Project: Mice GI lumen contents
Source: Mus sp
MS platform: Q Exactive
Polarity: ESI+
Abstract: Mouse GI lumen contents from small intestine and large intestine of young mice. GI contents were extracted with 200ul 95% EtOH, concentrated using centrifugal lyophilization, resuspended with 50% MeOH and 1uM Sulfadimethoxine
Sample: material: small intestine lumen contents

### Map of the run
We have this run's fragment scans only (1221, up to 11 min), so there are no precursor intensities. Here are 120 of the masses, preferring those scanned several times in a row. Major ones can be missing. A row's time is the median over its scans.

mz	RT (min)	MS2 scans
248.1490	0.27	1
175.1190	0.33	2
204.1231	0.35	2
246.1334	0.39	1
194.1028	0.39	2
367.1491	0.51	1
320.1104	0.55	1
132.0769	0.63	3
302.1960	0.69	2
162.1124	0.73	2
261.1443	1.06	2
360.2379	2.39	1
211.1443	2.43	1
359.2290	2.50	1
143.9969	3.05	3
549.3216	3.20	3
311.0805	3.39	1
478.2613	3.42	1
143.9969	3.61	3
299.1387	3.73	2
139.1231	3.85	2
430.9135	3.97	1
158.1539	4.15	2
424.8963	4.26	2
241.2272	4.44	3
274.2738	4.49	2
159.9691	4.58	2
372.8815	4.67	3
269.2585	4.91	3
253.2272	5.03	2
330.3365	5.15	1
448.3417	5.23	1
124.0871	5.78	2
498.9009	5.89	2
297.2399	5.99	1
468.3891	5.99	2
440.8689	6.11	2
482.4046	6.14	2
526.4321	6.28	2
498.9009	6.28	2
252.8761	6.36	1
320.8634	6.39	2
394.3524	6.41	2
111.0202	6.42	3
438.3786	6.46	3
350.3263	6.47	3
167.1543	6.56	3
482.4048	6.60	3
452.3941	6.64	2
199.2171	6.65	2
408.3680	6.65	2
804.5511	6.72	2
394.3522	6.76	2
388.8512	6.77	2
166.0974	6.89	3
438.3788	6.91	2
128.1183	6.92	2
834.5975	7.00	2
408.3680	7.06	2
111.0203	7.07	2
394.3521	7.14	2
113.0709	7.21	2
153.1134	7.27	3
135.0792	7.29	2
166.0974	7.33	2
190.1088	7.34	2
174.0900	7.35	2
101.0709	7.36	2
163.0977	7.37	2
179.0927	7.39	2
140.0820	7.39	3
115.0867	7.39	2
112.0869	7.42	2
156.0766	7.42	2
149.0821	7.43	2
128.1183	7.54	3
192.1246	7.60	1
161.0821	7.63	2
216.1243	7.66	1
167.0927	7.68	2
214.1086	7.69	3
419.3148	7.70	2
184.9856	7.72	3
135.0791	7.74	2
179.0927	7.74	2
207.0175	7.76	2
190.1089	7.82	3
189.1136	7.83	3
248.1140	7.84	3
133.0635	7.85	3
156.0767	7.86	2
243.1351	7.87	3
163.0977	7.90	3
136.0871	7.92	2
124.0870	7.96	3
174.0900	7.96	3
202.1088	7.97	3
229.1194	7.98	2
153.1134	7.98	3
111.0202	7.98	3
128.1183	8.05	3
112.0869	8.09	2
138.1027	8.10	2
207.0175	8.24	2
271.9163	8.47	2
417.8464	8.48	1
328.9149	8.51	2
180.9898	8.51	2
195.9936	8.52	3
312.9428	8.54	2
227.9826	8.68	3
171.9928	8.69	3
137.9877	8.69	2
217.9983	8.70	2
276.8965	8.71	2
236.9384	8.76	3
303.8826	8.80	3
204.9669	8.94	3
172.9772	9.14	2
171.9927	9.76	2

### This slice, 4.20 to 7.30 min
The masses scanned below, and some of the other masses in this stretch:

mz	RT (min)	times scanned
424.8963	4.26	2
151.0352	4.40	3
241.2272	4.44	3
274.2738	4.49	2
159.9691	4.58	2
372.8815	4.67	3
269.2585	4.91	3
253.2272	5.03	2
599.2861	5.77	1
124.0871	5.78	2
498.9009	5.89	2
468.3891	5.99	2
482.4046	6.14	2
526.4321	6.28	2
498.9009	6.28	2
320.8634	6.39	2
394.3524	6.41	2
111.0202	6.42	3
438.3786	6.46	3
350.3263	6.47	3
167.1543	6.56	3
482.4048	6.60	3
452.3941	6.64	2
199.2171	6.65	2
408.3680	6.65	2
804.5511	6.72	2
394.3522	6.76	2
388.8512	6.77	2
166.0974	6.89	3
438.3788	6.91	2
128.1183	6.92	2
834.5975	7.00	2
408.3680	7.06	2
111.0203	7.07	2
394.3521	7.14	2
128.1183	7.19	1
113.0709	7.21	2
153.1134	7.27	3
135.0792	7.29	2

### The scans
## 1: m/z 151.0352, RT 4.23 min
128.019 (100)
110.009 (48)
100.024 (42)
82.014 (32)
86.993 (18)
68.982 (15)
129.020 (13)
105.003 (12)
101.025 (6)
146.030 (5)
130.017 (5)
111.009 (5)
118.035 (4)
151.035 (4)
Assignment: Reads as magnesium adduct ion (MgC5H7N2O2+). Estimated probability 0.79.

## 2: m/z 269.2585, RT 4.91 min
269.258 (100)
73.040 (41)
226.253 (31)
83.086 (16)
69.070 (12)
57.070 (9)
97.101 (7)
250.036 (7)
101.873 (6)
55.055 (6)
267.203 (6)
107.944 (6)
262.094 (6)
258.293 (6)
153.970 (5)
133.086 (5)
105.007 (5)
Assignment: Composition C16H33N2O+; not identified further. Estimated probability 0.97.
Peak assignments:
  269.258 = precursor
  226.253 = C15H32N+ loss of HNCO
  97.101 = C7H13+ loss of C9H20N2O
  83.086 = C6H11+ loss of C10H22N2O
  73.040 = C2H5N2O+ loss of C14H28
  69.070 = C5H9+
  57.070 = C4H9+
  55.055 = C4H7+

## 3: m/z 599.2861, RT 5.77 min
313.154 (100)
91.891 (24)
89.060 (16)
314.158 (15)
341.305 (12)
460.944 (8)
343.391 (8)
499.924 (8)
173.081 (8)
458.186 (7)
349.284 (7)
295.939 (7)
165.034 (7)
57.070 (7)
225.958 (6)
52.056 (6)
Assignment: Ion formula probably C34H39N4O6+. Estimated probability 0.74.
Peak assignments:
  313.154 = C18H21N2O3+
  173.081 = C8H13O4+
  57.070 = C4H9+
Possible structures for C34H38N4O6 [M+H]+ (probability):
  C=CC1=C(C)C(=O)NC1=Cc1[nH]c(C(C)c2[nH]c(C=C3NC(=O)C(C)=C3C=C)c(C)c2CCC(=O)O)c(CCC(=O)O)c1C, p=13%
  C=CC1=C(C)C(=O)NC1=CC1=NC(C(C)c2[nH]c(C=C3NC(=O)C(C)=C3C=C)c(C)c2CCC(=O)O)C(CCC(=O)O)=C1C, p=5%
  C=CC1=C(C)C(=Cc2[nH]c(Cc3[nH]c(C=C4NC(=O)C(C)=C4C=C)c(C)c3CCC(=O)O)c(CCC(=O)OC)c2C)NC1=O, p=4%
  other, p=78%

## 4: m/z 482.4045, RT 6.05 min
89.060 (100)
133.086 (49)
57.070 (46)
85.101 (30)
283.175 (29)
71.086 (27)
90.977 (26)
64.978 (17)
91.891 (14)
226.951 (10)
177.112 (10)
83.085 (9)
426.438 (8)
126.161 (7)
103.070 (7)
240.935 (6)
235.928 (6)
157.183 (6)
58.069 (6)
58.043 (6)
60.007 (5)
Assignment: C25H56NO7+; most likely C25H52O7 as [M+NH4]+. No structure assigned. Estimated probability 0.94. Class: Organooxygen compounds.
Peak assignments:
  283.175 = C12H27O7+ loss of C13H29N
  85.101 = C6H13+
  83.085 = C6H11+
  71.086 = C5H11+
  57.070 = C4H9+

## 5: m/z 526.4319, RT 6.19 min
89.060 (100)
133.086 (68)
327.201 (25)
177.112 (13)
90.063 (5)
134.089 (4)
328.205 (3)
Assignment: C27H60NO8+; most likely C27H56O8 as [M+NH4]+. No structure assigned. Estimated probability 0.99.
Peak assignments:
  327.201 = C14H31O8+ loss of C13H29N
Possible structures for C27H56O8 [M+NH4]+ (probability):
  CCCCCCCCCCCCCOCCOCCOCCOCCOCCOCCOCCO, p=19%
  CCCCCCCCCCCC(C)OCCOCCOCCOCCOCCOCCOCCO (in silico), p=10%
  other, p=71%

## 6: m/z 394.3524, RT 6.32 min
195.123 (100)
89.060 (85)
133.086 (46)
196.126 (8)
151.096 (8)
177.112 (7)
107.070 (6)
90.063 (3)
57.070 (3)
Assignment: C21H48NO5+; most likely C21H44O5 as [M+NH4]+. No structure assigned. Estimated probability 0.98.
Peak assignments:
  195.123 = C8H19O5+ loss of C13H29N
  151.096 = C6H15O4+
  107.070 = C4H11O3+
Possible structures for C21H44O5 [M+NH4]+ (probability):
  2-[2-[2-(2-tridecoxyethoxy)ethoxy]ethoxy]ethanol, CCCCCCCCCCCCCOCCOCCOCCOCCO, p=13%
  2-[2-[2-(2-tridecan-7-yloxyethoxy)ethoxy]ethoxy]ethanol, CCCCCCC(CCCCCC)OCCOCCOCCOCCO, p=6%
  CCCCCCCCCCCC(C)OCCOCCOCCOCCO (in silico), p=4%
  other, p=77%

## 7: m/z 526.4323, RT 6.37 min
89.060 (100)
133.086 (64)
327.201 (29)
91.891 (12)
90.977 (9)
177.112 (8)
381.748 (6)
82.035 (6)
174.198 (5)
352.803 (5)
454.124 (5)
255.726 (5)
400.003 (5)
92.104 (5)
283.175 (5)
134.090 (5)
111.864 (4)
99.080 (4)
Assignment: C27H60NO8+; most likely C27H56O8 as [M+NH4]+. No structure assigned. Estimated probability 0.95.
Peak assignments:
  327.201 = C14H31O8+ loss of C13H29N
  283.175 = C12H27O7+
  99.080 = C6H11O+
Possible structures for C27H56O8 [M+NH4]+ (probability):
  CCCCCCCCCCCCCOCCOCCOCCOCCOCCOCCOCCO, p=19%
  CCCCCCCCCCCC(C)OCCOCCOCCOCCOCCOCCOCCO (in silico), p=10%
  other, p=71%

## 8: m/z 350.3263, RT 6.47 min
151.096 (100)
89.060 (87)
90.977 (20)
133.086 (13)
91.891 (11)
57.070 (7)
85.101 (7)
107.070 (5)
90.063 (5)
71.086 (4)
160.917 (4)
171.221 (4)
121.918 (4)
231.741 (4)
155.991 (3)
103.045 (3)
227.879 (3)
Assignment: C19H44NO4+; most likely C19H40O4 as [M+NH4]+. No structure assigned. Estimated probability 0.93.
Peak assignments:
  151.096 = C6H15O4+ loss of C13H29N
  107.070 = C4H11O3+
  85.101 = C6H13+
  71.086 = C5H11+
  57.070 = C4H9+
Possible structures for C19H40O4 [M+NH4]+ (probability):
  2-[2-(2-tridecoxyethoxy)ethoxy]ethanol, CCCCCCCCCCCCCOCCOCCOCCO, p=50%
  2-[2-(2-tridecan-2-yloxyethoxy)ethoxy]ethanol, CCCCCCCCCCCC(C)OCCOCCOCCO, p=9%
  other, p=41%

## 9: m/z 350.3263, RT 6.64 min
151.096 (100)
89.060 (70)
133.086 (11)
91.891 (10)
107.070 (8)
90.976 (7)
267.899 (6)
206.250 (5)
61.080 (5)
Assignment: C19H44NO4+; most likely C19H40O4 as [M+NH4]+. No structure assigned. Estimated probability 0.93.
Peak assignments:
  151.096 = C6H15O4+ loss of C13H29N
  107.070 = C4H11O3+
Possible structures for C19H40O4 [M+NH4]+ (probability):
  2-[2-(2-tridecoxyethoxy)ethoxy]ethanol, CCCCCCCCCCCCCOCCOCCOCCO, p=50%
  2-[2-(2-tridecan-2-yloxyethoxy)ethoxy]ethanol, CCCCCCCCCCCC(C)OCCOCCOCCO, p=9%
  other, p=41%

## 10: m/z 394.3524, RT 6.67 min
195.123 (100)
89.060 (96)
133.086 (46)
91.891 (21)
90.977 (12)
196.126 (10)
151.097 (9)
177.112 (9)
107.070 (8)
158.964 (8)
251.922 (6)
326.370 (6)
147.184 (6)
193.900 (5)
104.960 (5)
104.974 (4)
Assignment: C21H48NO5+; most likely C21H44O5 as [M+NH4]+. No structure assigned. Estimated probability 0.96.
Peak assignments:
  195.123 = C8H19O5+ loss of C13H29N
  151.097 = C6H15O4+
  107.070 = C4H11O3+
Possible structures for C21H44O5 [M+NH4]+ (probability):
  2-[2-[2-(2-tridecoxyethoxy)ethoxy]ethoxy]ethanol, CCCCCCCCCCCCCOCCOCCOCCOCCO, p=13%
  2-[2-[2-(2-tridecan-7-yloxyethoxy)ethoxy]ethoxy]ethanol, CCCCCCC(CCCCCC)OCCOCCOCCOCCO, p=6%
  CCCCCCCCCCCC(C)OCCOCCOCCOCCO (in silico), p=4%
  other, p=77%

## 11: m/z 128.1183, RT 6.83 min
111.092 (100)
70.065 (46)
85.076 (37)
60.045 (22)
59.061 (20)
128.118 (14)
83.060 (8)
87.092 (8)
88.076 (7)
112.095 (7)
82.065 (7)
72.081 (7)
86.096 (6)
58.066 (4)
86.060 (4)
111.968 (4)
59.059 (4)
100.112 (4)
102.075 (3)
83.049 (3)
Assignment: Composition C6H14N3+; not identified further. Estimated probability 1.00.
Peak assignments:
  128.118 = precursor
  111.092 = C6H11N2+ loss of NH3
  87.092 = C4H11N2+ loss of C2H3N
  86.096 = C5H12N+ loss of CH2N2
  85.076 = C4H9N2+ loss of C2H5N
  83.060 = C4H7N2+ loss of C2H7N
  82.065 = C5H8N+ loss of CH6N2
  72.081 = C4H10N+ loss of C2H4N2
  70.065 = C4H8N+ loss of C2H6N2
  59.061 = C2H7N2+ loss of C4H7N
  58.066 = C3H8N+ loss of C3H6N2
Possible structures for C6H13N3 [M+H]+ (probability):
  2-(2-methyl-4,5-dihydroimidazol-1-yl)ethanamine, CC1=NCCN1CCN, p=10%
  other, p=90%

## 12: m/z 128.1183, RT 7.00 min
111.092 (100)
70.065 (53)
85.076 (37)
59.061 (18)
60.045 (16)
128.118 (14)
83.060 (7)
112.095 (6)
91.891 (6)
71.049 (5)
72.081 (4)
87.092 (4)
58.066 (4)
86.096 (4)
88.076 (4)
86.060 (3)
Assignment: Composition C6H14N3+; not identified further. Estimated probability 1.00.
Peak assignments:
  128.118 = precursor
  111.092 = C6H11N2+ loss of NH3
  87.092 = C4H11N2+ loss of C2H3N
  85.076 = C4H9N2+ loss of C2H5N
  83.060 = C4H7N2+ loss of C2H7N
  72.081 = C4H10N+ loss of C2H4N2
  70.065 = C4H8N+ loss of C2H6N2
  59.061 = C2H7N2+ loss of C4H7N
  58.066 = C3H8N+ loss of C3H6N2
Possible structures for C6H13N3 [M+H]+ (probability):
  2-(2-methyl-4,5-dihydroimidazol-1-yl)ethanamine, CC1=NCCN1CCN, p=10%
  other, p=90%

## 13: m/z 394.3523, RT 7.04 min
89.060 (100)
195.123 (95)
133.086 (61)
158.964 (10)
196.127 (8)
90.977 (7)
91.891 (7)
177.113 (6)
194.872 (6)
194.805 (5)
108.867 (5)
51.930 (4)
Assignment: C21H48NO5+; most likely C21H44O5 as [M+NH4]+. No structure assigned. Estimated probability 0.96.
Peak assignments:
  195.123 = C8H19O5+ loss of C13H29N
Possible structures for C21H44O5 [M+NH4]+ (probability):
  2-[2-[2-(2-tridecoxyethoxy)ethoxy]ethoxy]ethanol, CCCCCCCCCCCCCOCCOCCOCCOCCO, p=13%
  2-[2-[2-(2-tridecan-7-yloxyethoxy)ethoxy]ethoxy]ethanol, CCCCCCC(CCCCCC)OCCOCCOCCOCCO, p=6%
  CCCCCCCCCCCC(C)OCCOCCOCCOCCO (in silico), p=4%
  other, p=77%

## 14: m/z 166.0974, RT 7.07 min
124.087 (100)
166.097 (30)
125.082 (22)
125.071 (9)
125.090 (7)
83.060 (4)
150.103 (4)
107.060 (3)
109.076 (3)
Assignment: Composition C8H12N3O+; not identified further. Estimated probability 0.99.
Peak assignments:
  166.097 = precursor
  125.071 = C6H9N2O+ loss of C2H3N
  124.087 = C6H10N3+ loss of C2H2O
  83.060 = C4H7N2+ loss of C4H5NO

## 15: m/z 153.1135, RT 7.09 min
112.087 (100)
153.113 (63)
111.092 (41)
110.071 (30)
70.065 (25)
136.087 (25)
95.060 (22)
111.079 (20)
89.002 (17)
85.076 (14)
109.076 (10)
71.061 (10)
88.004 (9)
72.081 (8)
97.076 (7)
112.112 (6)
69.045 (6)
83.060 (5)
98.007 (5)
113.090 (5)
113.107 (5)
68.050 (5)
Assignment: Composition C7H13N4+; not identified further. Estimated probability 1.00.
Peak assignments:
  153.113 = precursor
  136.087 = C7H10N3+ loss of NH3
  113.107 = C6H13N2+ loss of CN2
  112.087 = C5H10N3+ loss of C2H3N
  111.092 = C6H11N2+ loss of CH2N2
  110.071 = C5H8N3+ loss of C2H5N
  109.076 = C6H9N2+ loss of CH4N2
  97.076 = C5H9N2+ loss of C2H4N2
  95.060 = C5H7N2+ loss of C2H6N2
  85.076 = C4H9N2+ loss of C3H4N2
  83.060 = C4H7N2+ loss of C3H6N2
  72.081 = C4H10N+ loss of C3H3N3
  71.061 = C3H7N2+ loss of C4H6N2
  70.065 = C4H8N+ loss of C3H5N3
  69.045 = C3H5N2+ loss of C4H8N2
  68.050 = C4H6N+ loss of C3H7N3

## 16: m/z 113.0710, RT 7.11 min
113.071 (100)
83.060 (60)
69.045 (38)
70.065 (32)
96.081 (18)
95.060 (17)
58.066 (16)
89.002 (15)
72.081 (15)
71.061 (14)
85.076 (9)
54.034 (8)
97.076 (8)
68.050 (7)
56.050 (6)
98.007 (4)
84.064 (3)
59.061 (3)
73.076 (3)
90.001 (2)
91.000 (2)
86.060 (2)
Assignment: Composition C5H9N2O+; not identified further. Estimated probability 1.00.
Peak assignments:
  113.071 = precursor
  95.060 = C5H7N2+ loss of H2O
  85.076 = C4H9N2+ loss of CO
  83.060 = C4H7N2+ loss of CH2O
  71.061 = C3H7N2+ loss of C2H2O
  70.065 = C4H8N+ loss of HNCO
  69.045 = C3H5N2+ loss of C2H4O
  68.050 = C4H6N+ loss of CH3NO
  59.061 = C2H7N2+ loss of C3H2O
  58.066 = C3H8N+ loss of C2HNO
  56.050 = C3H6N+ loss of C2H3NO
  54.034 = C3H4N+ loss of C2H5NO

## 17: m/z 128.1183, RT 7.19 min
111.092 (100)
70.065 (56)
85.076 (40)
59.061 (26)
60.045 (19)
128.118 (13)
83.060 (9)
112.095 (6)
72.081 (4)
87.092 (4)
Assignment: Composition C6H14N3+; not identified further. Estimated probability 1.00.
Peak assignments:
  128.118 = precursor
  111.092 = C6H11N2+ loss of NH3
  85.076 = C4H9N2+ loss of C2H5N
  83.060 = C4H7N2+ loss of C2H7N
  70.065 = C4H8N+ loss of C2H6N2
  59.061 = C2H7N2+ loss of C4H7N
Possible structures for C6H13N3 [M+H]+ (probability):
  2-(2-methyl-4,5-dihydroimidazol-1-yl)ethanamine, CC1=NCCN1CCN, p=10%
  other, p=90%

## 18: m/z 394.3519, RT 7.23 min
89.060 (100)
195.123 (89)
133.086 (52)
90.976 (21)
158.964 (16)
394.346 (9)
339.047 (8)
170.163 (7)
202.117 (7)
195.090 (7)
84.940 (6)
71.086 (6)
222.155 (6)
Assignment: C21H48NO5+; most likely C21H44O5 as [M+NH4]+. No structure assigned. Estimated probability 0.94.
Peak assignments:
  195.123 = C8H19O5+ loss of C13H29N
  71.086 = C5H11+
Possible structures for C21H44O5 [M+NH4]+ (probability):
  2-[2-[2-(2-tridecoxyethoxy)ethoxy]ethoxy]ethanol, CCCCCCCCCCCCCOCCOCCOCCOCCO, p=13%
  2-[2-[2-(2-tridecan-7-yloxyethoxy)ethoxy]ethoxy]ethanol, CCCCCCC(CCCCCC)OCCOCCOCCOCCO, p=6%
  CCCCCCCCCCCC(C)OCCOCCOCCOCCO (in silico), p=4%
  other, p=77%

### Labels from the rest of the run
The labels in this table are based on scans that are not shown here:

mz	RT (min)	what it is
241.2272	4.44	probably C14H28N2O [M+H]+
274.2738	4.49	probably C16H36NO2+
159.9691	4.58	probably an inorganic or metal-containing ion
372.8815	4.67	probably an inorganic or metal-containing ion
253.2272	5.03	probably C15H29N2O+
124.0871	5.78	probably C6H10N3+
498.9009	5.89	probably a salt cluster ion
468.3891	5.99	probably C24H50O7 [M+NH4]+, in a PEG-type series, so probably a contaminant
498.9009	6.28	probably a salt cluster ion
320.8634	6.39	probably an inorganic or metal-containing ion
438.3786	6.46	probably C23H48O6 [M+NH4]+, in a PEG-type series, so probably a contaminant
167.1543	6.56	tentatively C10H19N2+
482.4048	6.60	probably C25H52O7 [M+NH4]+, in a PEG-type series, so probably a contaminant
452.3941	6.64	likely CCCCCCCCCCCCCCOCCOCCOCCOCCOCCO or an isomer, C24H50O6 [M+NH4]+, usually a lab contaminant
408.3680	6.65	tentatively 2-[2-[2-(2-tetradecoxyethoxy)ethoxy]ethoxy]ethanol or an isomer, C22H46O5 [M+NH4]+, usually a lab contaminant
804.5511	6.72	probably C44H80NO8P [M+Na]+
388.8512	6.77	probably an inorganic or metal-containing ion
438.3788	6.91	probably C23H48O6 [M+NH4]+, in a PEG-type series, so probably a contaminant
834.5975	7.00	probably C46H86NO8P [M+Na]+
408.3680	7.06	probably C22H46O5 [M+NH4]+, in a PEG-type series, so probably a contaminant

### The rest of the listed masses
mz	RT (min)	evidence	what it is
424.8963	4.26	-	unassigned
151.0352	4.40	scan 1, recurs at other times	probably a magnesium adduct ion (perhaps background, or a peak's tail)
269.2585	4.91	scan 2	C16H33N2O+
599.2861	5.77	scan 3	tentatively C34H39N4O6+
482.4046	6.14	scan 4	probably C25H52O7 [M+NH4]+, in a PEG-type series, so probably a contaminant
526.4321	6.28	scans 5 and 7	probably C27H56O8 [M+NH4]+, in a PEG-type series, so probably a contaminant
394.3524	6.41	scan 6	probably C21H44O5 [M+NH4]+, in a PEG-type series, so probably a contaminant
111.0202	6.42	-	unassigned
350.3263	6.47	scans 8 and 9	probably C19H40O4 [M+NH4]+, in a PEG-type series, so probably a contaminant
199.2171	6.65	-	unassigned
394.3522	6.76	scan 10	probably C21H44O5 [M+NH4]+, in a PEG-type series, so probably a contaminant
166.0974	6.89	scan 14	C8H12N3O+
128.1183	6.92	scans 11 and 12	C6H14N3+
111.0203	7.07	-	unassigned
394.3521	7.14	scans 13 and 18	probably C21H44O5 [M+NH4]+, in a PEG-type series, so probably a contaminant
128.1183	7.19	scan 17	C6H14N3+
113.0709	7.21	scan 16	C5H9N2O+
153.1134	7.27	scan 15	C7H13N4+
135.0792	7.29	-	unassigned